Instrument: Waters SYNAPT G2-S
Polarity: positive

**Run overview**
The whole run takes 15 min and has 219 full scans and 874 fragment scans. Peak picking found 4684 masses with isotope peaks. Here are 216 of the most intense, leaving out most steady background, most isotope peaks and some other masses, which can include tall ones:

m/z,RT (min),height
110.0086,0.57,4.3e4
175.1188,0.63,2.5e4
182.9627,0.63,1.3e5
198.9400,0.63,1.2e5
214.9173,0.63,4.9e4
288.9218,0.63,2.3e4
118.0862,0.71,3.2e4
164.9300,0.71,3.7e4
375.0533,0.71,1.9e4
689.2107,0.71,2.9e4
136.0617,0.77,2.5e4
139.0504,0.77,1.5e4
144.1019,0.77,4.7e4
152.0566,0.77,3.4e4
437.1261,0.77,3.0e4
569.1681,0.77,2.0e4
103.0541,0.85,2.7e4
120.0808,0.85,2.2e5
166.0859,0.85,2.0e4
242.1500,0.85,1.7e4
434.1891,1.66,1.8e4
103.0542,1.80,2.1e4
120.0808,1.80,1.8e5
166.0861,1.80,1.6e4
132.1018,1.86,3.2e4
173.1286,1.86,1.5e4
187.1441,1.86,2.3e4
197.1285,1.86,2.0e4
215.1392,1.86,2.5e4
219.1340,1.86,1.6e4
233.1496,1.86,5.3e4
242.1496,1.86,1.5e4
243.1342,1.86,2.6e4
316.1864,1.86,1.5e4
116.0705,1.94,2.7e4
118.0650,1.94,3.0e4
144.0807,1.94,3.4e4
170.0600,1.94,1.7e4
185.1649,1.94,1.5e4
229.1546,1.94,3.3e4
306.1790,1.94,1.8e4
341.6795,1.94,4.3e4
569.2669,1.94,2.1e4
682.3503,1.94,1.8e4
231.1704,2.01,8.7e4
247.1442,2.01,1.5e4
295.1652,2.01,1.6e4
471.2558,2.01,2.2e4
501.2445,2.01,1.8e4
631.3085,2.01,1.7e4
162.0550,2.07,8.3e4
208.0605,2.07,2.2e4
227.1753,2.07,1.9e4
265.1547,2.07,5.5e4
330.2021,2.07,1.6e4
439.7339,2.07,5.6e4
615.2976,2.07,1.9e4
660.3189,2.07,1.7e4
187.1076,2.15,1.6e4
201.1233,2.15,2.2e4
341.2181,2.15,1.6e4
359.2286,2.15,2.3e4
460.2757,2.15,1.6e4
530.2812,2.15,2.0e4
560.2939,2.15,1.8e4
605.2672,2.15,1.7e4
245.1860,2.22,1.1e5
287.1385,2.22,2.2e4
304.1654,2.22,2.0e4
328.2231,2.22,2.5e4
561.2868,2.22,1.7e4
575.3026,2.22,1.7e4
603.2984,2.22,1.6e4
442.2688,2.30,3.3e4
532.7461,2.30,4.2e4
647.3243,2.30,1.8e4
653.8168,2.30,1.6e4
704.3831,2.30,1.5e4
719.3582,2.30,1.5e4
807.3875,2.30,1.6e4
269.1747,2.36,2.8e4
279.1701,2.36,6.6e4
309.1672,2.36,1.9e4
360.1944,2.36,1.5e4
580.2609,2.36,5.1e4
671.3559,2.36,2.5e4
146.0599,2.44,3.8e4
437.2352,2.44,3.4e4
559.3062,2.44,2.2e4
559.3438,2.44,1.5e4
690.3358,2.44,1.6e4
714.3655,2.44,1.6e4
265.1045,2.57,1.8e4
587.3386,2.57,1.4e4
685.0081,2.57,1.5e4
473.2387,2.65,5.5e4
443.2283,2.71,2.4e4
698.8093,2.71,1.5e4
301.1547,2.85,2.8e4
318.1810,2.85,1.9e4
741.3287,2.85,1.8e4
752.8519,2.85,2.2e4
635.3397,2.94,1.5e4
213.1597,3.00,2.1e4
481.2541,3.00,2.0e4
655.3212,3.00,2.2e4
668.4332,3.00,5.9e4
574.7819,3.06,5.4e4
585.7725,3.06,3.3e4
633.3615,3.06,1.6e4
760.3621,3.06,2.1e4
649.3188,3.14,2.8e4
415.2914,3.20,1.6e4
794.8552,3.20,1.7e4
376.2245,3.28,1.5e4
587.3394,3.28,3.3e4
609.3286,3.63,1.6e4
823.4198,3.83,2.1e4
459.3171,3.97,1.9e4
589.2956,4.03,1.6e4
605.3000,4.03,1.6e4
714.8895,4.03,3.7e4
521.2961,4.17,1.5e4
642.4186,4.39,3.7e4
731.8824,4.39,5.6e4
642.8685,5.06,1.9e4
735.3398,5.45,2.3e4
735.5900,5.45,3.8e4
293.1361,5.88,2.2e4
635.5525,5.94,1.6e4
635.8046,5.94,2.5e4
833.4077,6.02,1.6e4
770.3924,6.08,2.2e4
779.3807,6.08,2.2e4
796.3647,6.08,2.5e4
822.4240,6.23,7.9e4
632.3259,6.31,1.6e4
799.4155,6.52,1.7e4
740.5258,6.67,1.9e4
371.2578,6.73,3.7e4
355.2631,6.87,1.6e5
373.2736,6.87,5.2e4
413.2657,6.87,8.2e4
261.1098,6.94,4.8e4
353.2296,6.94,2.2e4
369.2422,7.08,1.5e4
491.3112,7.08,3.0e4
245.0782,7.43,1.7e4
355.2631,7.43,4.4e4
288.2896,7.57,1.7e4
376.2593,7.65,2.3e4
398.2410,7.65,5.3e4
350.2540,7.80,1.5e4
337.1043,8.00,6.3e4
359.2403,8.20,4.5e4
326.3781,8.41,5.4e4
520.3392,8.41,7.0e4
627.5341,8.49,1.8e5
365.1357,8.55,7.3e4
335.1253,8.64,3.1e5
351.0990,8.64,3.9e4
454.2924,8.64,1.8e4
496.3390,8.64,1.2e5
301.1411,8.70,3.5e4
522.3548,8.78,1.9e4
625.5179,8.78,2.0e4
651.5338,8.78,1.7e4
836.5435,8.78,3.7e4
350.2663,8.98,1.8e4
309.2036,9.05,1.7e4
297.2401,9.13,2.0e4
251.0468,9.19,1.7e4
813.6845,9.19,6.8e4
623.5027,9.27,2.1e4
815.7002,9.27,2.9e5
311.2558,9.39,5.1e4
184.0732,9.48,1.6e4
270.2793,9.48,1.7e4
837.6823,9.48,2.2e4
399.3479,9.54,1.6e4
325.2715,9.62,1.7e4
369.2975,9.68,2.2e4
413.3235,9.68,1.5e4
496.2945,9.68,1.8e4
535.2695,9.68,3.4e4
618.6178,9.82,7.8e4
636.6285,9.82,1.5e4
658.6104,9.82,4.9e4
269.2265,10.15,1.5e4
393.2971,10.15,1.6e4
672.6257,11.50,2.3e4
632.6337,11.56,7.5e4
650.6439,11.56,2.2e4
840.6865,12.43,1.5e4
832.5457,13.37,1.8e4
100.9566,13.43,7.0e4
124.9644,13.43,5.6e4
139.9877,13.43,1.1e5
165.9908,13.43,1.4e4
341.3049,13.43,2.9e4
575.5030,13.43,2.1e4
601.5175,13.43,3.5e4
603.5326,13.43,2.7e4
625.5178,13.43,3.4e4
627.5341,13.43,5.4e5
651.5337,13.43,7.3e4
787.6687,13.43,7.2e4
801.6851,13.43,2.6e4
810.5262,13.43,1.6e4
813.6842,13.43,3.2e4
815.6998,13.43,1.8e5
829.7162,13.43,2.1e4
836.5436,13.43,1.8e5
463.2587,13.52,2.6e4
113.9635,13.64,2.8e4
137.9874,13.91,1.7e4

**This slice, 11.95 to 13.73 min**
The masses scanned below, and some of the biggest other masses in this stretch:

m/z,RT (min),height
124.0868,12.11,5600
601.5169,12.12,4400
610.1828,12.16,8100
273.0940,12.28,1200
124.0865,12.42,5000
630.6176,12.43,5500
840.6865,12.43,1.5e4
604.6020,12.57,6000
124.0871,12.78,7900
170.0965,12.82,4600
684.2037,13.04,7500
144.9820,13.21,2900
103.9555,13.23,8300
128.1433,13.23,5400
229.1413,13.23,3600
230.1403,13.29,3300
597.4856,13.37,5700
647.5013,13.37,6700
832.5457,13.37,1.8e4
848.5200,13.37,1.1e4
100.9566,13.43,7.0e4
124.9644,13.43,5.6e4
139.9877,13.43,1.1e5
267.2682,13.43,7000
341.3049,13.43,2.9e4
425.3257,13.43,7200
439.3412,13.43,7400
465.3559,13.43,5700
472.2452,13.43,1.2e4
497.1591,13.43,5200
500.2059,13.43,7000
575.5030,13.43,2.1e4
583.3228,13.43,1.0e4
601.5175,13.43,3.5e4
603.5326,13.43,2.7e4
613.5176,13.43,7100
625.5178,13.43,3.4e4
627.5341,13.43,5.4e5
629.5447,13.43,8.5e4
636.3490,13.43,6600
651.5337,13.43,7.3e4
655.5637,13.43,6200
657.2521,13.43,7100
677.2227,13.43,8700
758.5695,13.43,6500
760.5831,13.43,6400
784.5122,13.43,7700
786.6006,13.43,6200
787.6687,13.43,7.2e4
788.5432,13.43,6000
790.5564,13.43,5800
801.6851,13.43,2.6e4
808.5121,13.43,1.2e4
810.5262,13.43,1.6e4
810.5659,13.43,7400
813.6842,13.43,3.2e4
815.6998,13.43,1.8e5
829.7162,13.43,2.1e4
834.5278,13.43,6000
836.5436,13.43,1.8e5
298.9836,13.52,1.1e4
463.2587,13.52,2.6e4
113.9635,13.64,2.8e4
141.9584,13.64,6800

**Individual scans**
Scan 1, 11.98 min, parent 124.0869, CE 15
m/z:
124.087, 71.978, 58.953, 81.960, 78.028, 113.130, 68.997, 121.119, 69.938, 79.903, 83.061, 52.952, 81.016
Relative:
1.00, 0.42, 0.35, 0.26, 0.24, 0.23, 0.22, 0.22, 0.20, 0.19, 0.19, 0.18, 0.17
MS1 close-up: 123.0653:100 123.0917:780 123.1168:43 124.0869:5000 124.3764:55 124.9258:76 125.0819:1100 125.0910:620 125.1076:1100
Ion formula probably C6H10N3+. This scan alone may not settle the call. Much of the strong signal is not assigned to this ion.

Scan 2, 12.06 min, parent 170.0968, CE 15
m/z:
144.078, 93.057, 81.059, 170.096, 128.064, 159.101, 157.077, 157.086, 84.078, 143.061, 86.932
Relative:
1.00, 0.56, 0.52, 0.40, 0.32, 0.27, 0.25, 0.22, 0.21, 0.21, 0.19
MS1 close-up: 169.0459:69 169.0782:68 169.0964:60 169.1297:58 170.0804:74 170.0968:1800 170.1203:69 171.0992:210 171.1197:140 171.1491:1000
Ion formula probably C12H12N+. This scan alone may not settle the call. Much of the strong signal is not assigned to this ion.

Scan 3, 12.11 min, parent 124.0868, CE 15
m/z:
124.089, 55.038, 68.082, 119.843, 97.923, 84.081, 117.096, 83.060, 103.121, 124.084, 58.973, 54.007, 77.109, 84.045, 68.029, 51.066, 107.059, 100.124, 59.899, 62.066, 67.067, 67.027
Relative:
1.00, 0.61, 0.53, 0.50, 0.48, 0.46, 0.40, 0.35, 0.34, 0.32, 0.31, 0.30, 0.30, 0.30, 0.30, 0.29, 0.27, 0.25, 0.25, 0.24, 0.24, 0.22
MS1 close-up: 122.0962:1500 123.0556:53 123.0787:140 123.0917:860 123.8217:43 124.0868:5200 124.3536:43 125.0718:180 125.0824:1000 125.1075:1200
Ion formula probably C6H10N3+. This scan alone may not settle the call. Much of the strong signal is not assigned to this ion.

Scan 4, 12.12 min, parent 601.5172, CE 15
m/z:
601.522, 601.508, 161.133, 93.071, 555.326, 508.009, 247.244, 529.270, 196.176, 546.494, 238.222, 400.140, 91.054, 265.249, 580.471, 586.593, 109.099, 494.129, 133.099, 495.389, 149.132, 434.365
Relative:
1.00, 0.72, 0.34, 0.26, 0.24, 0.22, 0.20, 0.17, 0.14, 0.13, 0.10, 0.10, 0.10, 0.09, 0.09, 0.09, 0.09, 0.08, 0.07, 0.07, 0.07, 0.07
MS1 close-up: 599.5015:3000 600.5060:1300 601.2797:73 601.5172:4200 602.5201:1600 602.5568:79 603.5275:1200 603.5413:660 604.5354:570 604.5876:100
Ion formula probably C39H69O4+.

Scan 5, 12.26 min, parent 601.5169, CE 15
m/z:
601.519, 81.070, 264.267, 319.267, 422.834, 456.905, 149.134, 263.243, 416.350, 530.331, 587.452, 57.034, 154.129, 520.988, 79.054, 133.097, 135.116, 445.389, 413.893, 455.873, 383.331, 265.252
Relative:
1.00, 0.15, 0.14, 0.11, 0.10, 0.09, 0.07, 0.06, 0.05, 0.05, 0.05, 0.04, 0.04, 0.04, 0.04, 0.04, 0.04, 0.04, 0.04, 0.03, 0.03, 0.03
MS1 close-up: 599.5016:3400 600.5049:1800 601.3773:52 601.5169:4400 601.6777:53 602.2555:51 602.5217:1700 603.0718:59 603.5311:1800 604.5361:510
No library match. No formula scored well.

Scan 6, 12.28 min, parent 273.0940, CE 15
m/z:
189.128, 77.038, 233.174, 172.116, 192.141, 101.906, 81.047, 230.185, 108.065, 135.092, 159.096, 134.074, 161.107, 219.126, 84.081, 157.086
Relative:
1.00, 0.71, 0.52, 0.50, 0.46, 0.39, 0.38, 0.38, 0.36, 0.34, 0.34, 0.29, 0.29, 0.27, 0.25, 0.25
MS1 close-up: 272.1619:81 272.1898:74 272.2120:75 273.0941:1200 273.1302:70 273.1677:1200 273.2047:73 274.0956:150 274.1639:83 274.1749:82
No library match. No formula scored well. The spectrum may be mixed.

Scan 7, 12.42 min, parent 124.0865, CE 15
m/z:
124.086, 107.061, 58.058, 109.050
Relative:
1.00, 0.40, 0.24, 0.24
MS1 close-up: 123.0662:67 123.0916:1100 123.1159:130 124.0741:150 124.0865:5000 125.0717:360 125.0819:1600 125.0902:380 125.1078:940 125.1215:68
The ion is C6H10N3+.

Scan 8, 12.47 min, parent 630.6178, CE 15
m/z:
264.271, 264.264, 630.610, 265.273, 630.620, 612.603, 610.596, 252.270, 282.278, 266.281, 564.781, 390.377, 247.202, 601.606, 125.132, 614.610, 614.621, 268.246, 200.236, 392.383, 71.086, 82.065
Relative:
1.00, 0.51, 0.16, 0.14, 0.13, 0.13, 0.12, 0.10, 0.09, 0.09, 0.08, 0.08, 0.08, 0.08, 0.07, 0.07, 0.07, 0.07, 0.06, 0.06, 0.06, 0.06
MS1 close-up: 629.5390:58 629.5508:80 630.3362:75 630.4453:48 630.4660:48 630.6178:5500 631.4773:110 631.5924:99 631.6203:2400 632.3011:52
[M+H-H2O]+ of Cer 18:1;O2/24:1, C42H81NO3 (rule-based lipid annotation).
Peaks:
  71.086 = C5H11+
  82.065 = C5H8N+
  125.132 = C9H17+
  200.236 = C13H30N+
  252.270 = C17H34N+
  264.271 = C18H34N+
  282.278 = C18H36NO+
  390.377 = C26H48NO+
  612.603 = C42H78NO+ (H2O lost)
  630.620 = C42H80NO2+ precursor

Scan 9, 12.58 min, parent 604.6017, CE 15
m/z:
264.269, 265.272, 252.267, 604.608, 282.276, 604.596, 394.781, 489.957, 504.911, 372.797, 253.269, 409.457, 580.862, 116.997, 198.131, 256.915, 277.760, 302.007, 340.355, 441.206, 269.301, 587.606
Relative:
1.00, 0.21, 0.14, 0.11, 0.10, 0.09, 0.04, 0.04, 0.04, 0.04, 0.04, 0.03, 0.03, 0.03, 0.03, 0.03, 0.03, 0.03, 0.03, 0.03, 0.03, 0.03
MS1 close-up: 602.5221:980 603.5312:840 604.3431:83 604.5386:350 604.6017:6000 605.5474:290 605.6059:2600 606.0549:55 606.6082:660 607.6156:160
Lipid: Cer 18:1;O2/22:0 (C40H79NO3, [M+H-H2O]+).
Peaks:
  252.267 = C17H34N+
  264.269 = C18H34N+
  604.596 = C40H78NO2+ precursor
  604.608 = C40H78NO2+ precursor

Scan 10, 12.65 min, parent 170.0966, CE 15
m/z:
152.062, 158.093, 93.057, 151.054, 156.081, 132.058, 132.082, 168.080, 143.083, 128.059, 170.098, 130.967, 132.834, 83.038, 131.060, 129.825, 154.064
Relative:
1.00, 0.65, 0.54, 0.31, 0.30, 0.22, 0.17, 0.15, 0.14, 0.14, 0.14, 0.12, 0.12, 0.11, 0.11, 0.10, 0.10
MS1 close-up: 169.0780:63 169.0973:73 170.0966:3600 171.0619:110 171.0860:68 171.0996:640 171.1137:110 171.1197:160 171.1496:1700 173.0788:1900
The ion is C12H12N+.

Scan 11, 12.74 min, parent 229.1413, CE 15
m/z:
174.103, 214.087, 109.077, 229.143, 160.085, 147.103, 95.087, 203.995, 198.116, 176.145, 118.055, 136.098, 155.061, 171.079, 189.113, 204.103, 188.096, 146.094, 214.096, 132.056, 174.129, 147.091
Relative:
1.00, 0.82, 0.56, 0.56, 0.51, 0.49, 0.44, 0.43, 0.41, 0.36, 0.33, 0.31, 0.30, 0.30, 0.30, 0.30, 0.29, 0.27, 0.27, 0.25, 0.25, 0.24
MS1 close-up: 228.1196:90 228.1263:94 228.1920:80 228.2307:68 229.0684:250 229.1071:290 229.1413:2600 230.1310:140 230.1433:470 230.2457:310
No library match. No formula scored well.

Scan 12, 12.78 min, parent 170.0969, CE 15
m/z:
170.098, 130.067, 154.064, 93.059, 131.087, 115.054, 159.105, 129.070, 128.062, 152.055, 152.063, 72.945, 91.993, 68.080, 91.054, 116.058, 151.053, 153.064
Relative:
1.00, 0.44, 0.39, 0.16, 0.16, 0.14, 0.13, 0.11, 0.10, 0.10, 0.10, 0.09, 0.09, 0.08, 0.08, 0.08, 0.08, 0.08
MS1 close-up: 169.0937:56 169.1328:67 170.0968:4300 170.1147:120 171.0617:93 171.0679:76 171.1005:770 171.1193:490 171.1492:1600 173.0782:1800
The ion is C12H12N+. (p = 0.92).
Peaks:
  91.054 = C7H7+ (C5H5N lost)
  115.054 = C9H7+ (C3H5N lost)
  129.070 = C10H9+ (C2H3N lost)
  131.087 = C10H11+ (C2HN lost)
  154.064 = C11H8N+ (CH4 lost)
  170.098 = C12H12N+ precursor

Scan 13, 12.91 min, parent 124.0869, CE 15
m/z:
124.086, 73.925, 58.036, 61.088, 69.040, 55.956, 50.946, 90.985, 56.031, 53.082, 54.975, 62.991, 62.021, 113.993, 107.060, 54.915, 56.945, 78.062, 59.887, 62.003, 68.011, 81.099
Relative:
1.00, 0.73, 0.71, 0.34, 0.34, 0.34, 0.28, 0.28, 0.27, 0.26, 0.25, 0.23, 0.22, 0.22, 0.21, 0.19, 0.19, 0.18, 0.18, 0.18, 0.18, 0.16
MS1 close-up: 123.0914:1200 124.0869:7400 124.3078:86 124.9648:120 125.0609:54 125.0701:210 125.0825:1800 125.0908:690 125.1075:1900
Ion formula probably C6H10N3+. This scan alone may not settle the call. Much of the strong signal is not assigned to this ion.

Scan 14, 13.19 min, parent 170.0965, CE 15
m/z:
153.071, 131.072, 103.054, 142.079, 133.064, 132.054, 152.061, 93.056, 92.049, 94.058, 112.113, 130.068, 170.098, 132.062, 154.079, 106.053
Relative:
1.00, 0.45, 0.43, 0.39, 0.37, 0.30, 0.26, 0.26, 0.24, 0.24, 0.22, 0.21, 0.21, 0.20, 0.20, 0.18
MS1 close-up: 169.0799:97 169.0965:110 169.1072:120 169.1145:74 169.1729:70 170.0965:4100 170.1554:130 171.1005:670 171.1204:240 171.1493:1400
The ion is C12H12N+. (p = 0.94).
Peaks:
  92.049 = C6H6N+ (C6H6 lost)
  103.054 = C8H7+ (C4H5N lost)
  153.071 = C12H9+ (NH3 lost)
  170.098 = C12H12N+ precursor

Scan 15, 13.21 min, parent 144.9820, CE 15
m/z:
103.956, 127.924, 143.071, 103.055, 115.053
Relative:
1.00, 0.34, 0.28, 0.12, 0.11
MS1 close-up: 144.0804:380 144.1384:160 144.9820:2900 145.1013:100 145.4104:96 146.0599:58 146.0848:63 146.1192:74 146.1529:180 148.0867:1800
Likely inorganic or metal-containing ion. This scan alone may not settle the call. (p = 0.78)

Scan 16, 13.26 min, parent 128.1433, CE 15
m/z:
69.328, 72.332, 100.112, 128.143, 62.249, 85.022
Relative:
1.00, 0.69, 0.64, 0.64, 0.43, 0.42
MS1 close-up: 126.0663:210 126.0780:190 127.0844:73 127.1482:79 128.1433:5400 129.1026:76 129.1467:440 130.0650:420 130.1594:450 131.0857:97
The ion is C8H18N+. This scan alone may not settle the call. Much of the strong signal is not assigned to this ion.

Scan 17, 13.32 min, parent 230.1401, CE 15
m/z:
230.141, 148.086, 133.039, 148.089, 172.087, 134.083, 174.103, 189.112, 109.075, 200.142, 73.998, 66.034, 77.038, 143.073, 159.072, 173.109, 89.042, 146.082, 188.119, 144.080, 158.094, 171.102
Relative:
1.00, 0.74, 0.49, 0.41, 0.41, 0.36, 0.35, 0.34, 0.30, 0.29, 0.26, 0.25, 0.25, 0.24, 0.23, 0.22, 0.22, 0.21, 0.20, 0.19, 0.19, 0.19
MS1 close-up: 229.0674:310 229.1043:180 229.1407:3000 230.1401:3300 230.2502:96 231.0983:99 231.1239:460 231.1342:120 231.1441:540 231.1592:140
Ion formula probably C12H16N5+. This spectrum alone may not be enough to confirm it. (p = 0.82).
Peaks:
  66.034 = C4H4N+
  77.038 = C6H5+
  109.075 = C6H9N2+
  144.080 = C10H10N+ (C2H6N4 lost)
  148.086 = C8H10N3+ (C4H6N2 lost)
  172.087 = C10H10N3+ (C2H6N2 lost)
  173.109 = C11H13N2+ (CH3N3 lost)
  174.103 = C10H12N3+ (C2H4N2 lost)
  188.119 = C11H14N3+ (CH2N2 lost)
  230.141 = C12H16N5+ precursor

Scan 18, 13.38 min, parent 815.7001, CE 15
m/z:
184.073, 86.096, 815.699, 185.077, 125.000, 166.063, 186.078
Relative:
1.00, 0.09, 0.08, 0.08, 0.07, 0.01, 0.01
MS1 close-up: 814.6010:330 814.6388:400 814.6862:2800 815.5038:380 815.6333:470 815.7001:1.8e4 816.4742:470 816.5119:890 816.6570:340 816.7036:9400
Level 3: SM 42:1;O2 | C47H95N2O6P | [M+H]+.
Peaks:
  86.096 = C5H12N+
  184.073 = C5H15NO4P+
  815.699 = C47H96N2O6P+ precursor

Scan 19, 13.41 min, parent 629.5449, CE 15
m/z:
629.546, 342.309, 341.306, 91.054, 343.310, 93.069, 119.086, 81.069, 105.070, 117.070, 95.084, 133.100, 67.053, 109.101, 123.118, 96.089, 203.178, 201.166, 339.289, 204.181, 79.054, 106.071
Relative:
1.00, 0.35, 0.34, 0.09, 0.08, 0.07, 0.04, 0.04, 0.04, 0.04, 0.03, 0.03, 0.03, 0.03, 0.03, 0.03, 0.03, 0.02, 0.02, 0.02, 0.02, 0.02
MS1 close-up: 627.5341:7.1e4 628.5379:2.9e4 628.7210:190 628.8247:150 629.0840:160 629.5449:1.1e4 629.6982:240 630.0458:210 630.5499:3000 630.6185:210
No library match. No formula scored well.

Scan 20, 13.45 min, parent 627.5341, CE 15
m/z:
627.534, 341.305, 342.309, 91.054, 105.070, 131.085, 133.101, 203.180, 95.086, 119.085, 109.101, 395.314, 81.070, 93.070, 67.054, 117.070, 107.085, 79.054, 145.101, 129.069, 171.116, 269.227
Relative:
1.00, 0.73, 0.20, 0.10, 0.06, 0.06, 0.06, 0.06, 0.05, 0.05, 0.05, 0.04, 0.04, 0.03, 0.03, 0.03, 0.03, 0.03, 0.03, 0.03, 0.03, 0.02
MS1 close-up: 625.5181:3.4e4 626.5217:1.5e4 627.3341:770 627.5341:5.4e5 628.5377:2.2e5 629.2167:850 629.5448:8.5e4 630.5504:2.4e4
Ion formula probably C41H71O4+.
Peaks:
  67.054 = C5H7+
  81.070 = C6H9+
  91.054 = C7H7+
  93.070 = C7H9+
  95.086 = C7H11+
  105.070 = C8H9+
  107.085 = C8H11+
  109.101 = C8H13+
  117.070 = C9H9+
  119.085 = C9H11+
  131.085 = C10H11+
  133.101 = C10H13+
  203.180 = C15H23+
  341.305 = C21H41O3+
  395.314 = C24H43O4+
  627.534 = C41H71O4+ precursor

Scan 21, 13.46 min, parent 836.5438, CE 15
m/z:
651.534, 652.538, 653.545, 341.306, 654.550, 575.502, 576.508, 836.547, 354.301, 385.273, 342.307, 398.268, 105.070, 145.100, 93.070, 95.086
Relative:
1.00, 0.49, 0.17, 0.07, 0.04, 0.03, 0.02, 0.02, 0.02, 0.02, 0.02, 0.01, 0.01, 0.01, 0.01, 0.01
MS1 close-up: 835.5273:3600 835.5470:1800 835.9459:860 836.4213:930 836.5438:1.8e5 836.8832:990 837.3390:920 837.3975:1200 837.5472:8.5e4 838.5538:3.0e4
Fragments are those of a phosphatidylserine. Mass fits PS 40:6, C46H78NO10P, as [M+H]+.
Peaks:
  341.306 = C21H41O3+
  836.547 = C46H79NO10P+ precursor

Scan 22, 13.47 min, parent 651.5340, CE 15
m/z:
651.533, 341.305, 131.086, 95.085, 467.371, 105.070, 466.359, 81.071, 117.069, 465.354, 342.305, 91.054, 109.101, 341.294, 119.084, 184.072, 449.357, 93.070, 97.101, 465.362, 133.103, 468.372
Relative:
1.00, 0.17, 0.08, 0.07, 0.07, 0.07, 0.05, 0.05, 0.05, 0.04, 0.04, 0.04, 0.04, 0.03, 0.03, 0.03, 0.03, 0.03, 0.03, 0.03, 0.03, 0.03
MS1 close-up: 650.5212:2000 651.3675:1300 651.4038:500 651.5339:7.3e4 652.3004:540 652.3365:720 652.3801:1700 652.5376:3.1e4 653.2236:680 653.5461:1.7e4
Elutes with scan 21, whose fragments include this mass, so it may be a piece formed before the scan. Without that clue: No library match. No formula scored well.

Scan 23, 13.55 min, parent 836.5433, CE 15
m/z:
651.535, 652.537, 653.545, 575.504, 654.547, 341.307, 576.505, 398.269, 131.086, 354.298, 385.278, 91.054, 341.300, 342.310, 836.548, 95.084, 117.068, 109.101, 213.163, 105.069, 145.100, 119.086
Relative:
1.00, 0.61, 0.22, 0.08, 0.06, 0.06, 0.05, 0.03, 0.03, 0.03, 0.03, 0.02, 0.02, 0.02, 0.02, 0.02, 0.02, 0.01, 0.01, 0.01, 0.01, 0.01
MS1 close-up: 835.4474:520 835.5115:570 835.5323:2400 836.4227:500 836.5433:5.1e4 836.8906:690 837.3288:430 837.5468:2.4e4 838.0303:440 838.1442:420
phosphatidylserine; PS 40:6; C46H78NO10P; [M+H]+.
Peaks:
  341.307 = C21H41O3+
  575.504 = C37H67O4+
  836.548 = C46H79NO10P+ precursor

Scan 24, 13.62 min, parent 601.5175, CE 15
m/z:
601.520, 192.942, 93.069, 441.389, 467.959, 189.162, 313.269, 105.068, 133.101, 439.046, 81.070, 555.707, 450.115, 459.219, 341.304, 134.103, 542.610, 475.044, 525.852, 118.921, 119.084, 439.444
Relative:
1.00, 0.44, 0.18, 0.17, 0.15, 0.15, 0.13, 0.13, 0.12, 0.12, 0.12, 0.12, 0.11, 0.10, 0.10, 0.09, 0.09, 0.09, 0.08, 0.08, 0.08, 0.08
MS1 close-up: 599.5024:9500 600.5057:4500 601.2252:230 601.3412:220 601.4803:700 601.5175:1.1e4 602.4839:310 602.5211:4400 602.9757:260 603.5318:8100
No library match. No formula scored well.

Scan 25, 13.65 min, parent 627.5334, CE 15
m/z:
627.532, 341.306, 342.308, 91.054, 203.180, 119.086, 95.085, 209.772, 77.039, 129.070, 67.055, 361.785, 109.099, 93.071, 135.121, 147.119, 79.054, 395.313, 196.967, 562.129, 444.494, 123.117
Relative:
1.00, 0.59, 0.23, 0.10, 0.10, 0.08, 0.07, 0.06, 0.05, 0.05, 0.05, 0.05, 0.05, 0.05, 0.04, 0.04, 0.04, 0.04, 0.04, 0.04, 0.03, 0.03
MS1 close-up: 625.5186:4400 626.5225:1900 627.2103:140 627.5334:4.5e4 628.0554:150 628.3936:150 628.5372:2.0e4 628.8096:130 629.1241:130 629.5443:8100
Ion formula probably C41H71O4+.
Peaks:
  67.055 = C5H7+
  77.039 = C6H5+
  79.054 = C6H7+
  91.054 = C7H7+
  93.071 = C7H9+
  95.085 = C7H11+
  119.086 = C9H11+
  123.117 = C9H15+
  129.070 = C10H9+
  203.180 = C15H23+
  341.306 = C21H41O3+
  395.313 = C24H43O4+
  627.532 = C41H71O4+ precursor

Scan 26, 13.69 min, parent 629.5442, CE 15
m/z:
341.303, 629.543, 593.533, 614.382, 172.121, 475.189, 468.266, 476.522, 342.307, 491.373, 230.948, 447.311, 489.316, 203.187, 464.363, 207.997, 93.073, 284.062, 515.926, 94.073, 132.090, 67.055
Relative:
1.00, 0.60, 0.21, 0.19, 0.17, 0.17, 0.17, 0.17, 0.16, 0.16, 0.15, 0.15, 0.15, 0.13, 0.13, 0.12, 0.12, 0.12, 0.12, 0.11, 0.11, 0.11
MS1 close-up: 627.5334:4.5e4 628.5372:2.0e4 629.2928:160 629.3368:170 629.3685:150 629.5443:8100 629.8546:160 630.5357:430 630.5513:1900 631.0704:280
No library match. No formula scored well.

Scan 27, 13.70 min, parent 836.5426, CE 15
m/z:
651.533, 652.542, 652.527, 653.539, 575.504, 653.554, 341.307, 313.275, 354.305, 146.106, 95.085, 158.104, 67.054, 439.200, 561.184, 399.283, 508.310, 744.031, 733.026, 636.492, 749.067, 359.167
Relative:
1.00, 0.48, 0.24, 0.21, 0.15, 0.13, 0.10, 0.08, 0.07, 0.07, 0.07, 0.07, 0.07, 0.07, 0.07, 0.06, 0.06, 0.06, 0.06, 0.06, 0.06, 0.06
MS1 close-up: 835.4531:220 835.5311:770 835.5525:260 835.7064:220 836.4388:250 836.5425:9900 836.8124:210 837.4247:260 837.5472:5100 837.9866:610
PS 40:6, C46H78NO10P, [M+H]+; phosphatidylserine by its class-specific fragments.
Peaks:
  67.054 = C5H7+
  95.085 = C7H11+
  313.275 = C19H37O3+
  341.307 = C21H41O3+
  575.504 = C37H67O4+
  653.554 = C43H73O4+

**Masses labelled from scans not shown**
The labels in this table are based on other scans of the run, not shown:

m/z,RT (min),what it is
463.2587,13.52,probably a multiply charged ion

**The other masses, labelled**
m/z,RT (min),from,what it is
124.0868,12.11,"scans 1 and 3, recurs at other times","tentatively C6H10N3+ (the spectrum may be mixed) (perhaps background, or a peak's tail)"
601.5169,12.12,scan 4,tentatively C39H69O4+
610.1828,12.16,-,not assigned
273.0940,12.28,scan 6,not assigned
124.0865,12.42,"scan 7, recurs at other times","probably C6H10N3+ (perhaps background, or a peak's tail)"
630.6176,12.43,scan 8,"Cer 18:1;O2/24:1, C42H81NO3 [M+H-H2O]+"
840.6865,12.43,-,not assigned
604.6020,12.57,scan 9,"Cer 18:1;O2/22:0, C40H79NO3 [M+H-H2O]+"
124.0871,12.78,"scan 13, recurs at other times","tentatively C6H10N3+ (the spectrum may be mixed) (perhaps background, or a peak's tail)"
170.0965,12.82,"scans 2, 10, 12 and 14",tentatively C12H12N+ (the spectrum may be mixed)
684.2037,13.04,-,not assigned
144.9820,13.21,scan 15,probably an inorganic or metal-containing ion
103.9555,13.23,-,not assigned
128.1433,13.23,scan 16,probably C8H18N+ (the spectrum may be mixed)
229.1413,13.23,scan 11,not assigned
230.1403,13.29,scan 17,tentatively C12H16N5+
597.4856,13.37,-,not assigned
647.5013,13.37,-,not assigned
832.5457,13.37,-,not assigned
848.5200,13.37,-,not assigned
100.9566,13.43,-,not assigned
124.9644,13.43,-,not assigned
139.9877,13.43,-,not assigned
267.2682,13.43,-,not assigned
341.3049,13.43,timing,probably an in-source fragment of the molecule that gives 627.5341 (tentatively C41H71O4+)
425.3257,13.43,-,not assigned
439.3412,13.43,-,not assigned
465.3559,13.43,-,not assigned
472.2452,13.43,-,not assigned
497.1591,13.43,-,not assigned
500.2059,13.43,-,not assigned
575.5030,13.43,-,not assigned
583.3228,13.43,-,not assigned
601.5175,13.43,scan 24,not assigned
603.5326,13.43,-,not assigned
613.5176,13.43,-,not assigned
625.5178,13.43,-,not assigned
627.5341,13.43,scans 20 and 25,tentatively C41H71O4+
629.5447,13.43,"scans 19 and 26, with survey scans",probably an isotope peak of 627.5341
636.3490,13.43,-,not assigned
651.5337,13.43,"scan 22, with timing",probably an in-source fragment of the molecule that gives 836.5436 (PS 40:6)
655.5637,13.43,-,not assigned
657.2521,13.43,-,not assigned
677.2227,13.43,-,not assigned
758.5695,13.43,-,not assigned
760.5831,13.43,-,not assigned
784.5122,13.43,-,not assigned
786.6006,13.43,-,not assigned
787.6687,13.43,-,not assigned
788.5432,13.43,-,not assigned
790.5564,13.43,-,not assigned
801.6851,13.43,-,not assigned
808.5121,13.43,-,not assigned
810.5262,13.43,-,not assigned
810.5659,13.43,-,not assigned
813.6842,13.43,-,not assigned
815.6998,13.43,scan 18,"SM 42:1;O2, C47H95N2O6P [M+H]+"
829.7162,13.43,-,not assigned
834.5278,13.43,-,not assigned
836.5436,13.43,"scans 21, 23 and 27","PS 40:6, C46H78NO10P [M+H]+"
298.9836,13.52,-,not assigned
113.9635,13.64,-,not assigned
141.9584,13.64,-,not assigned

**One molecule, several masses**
- At 13.43 min, 2 masses probably come from one molecule, PS 40:6 (C46H78NO10P): 836.5436 [M+H]+ and 651.5337 fragment.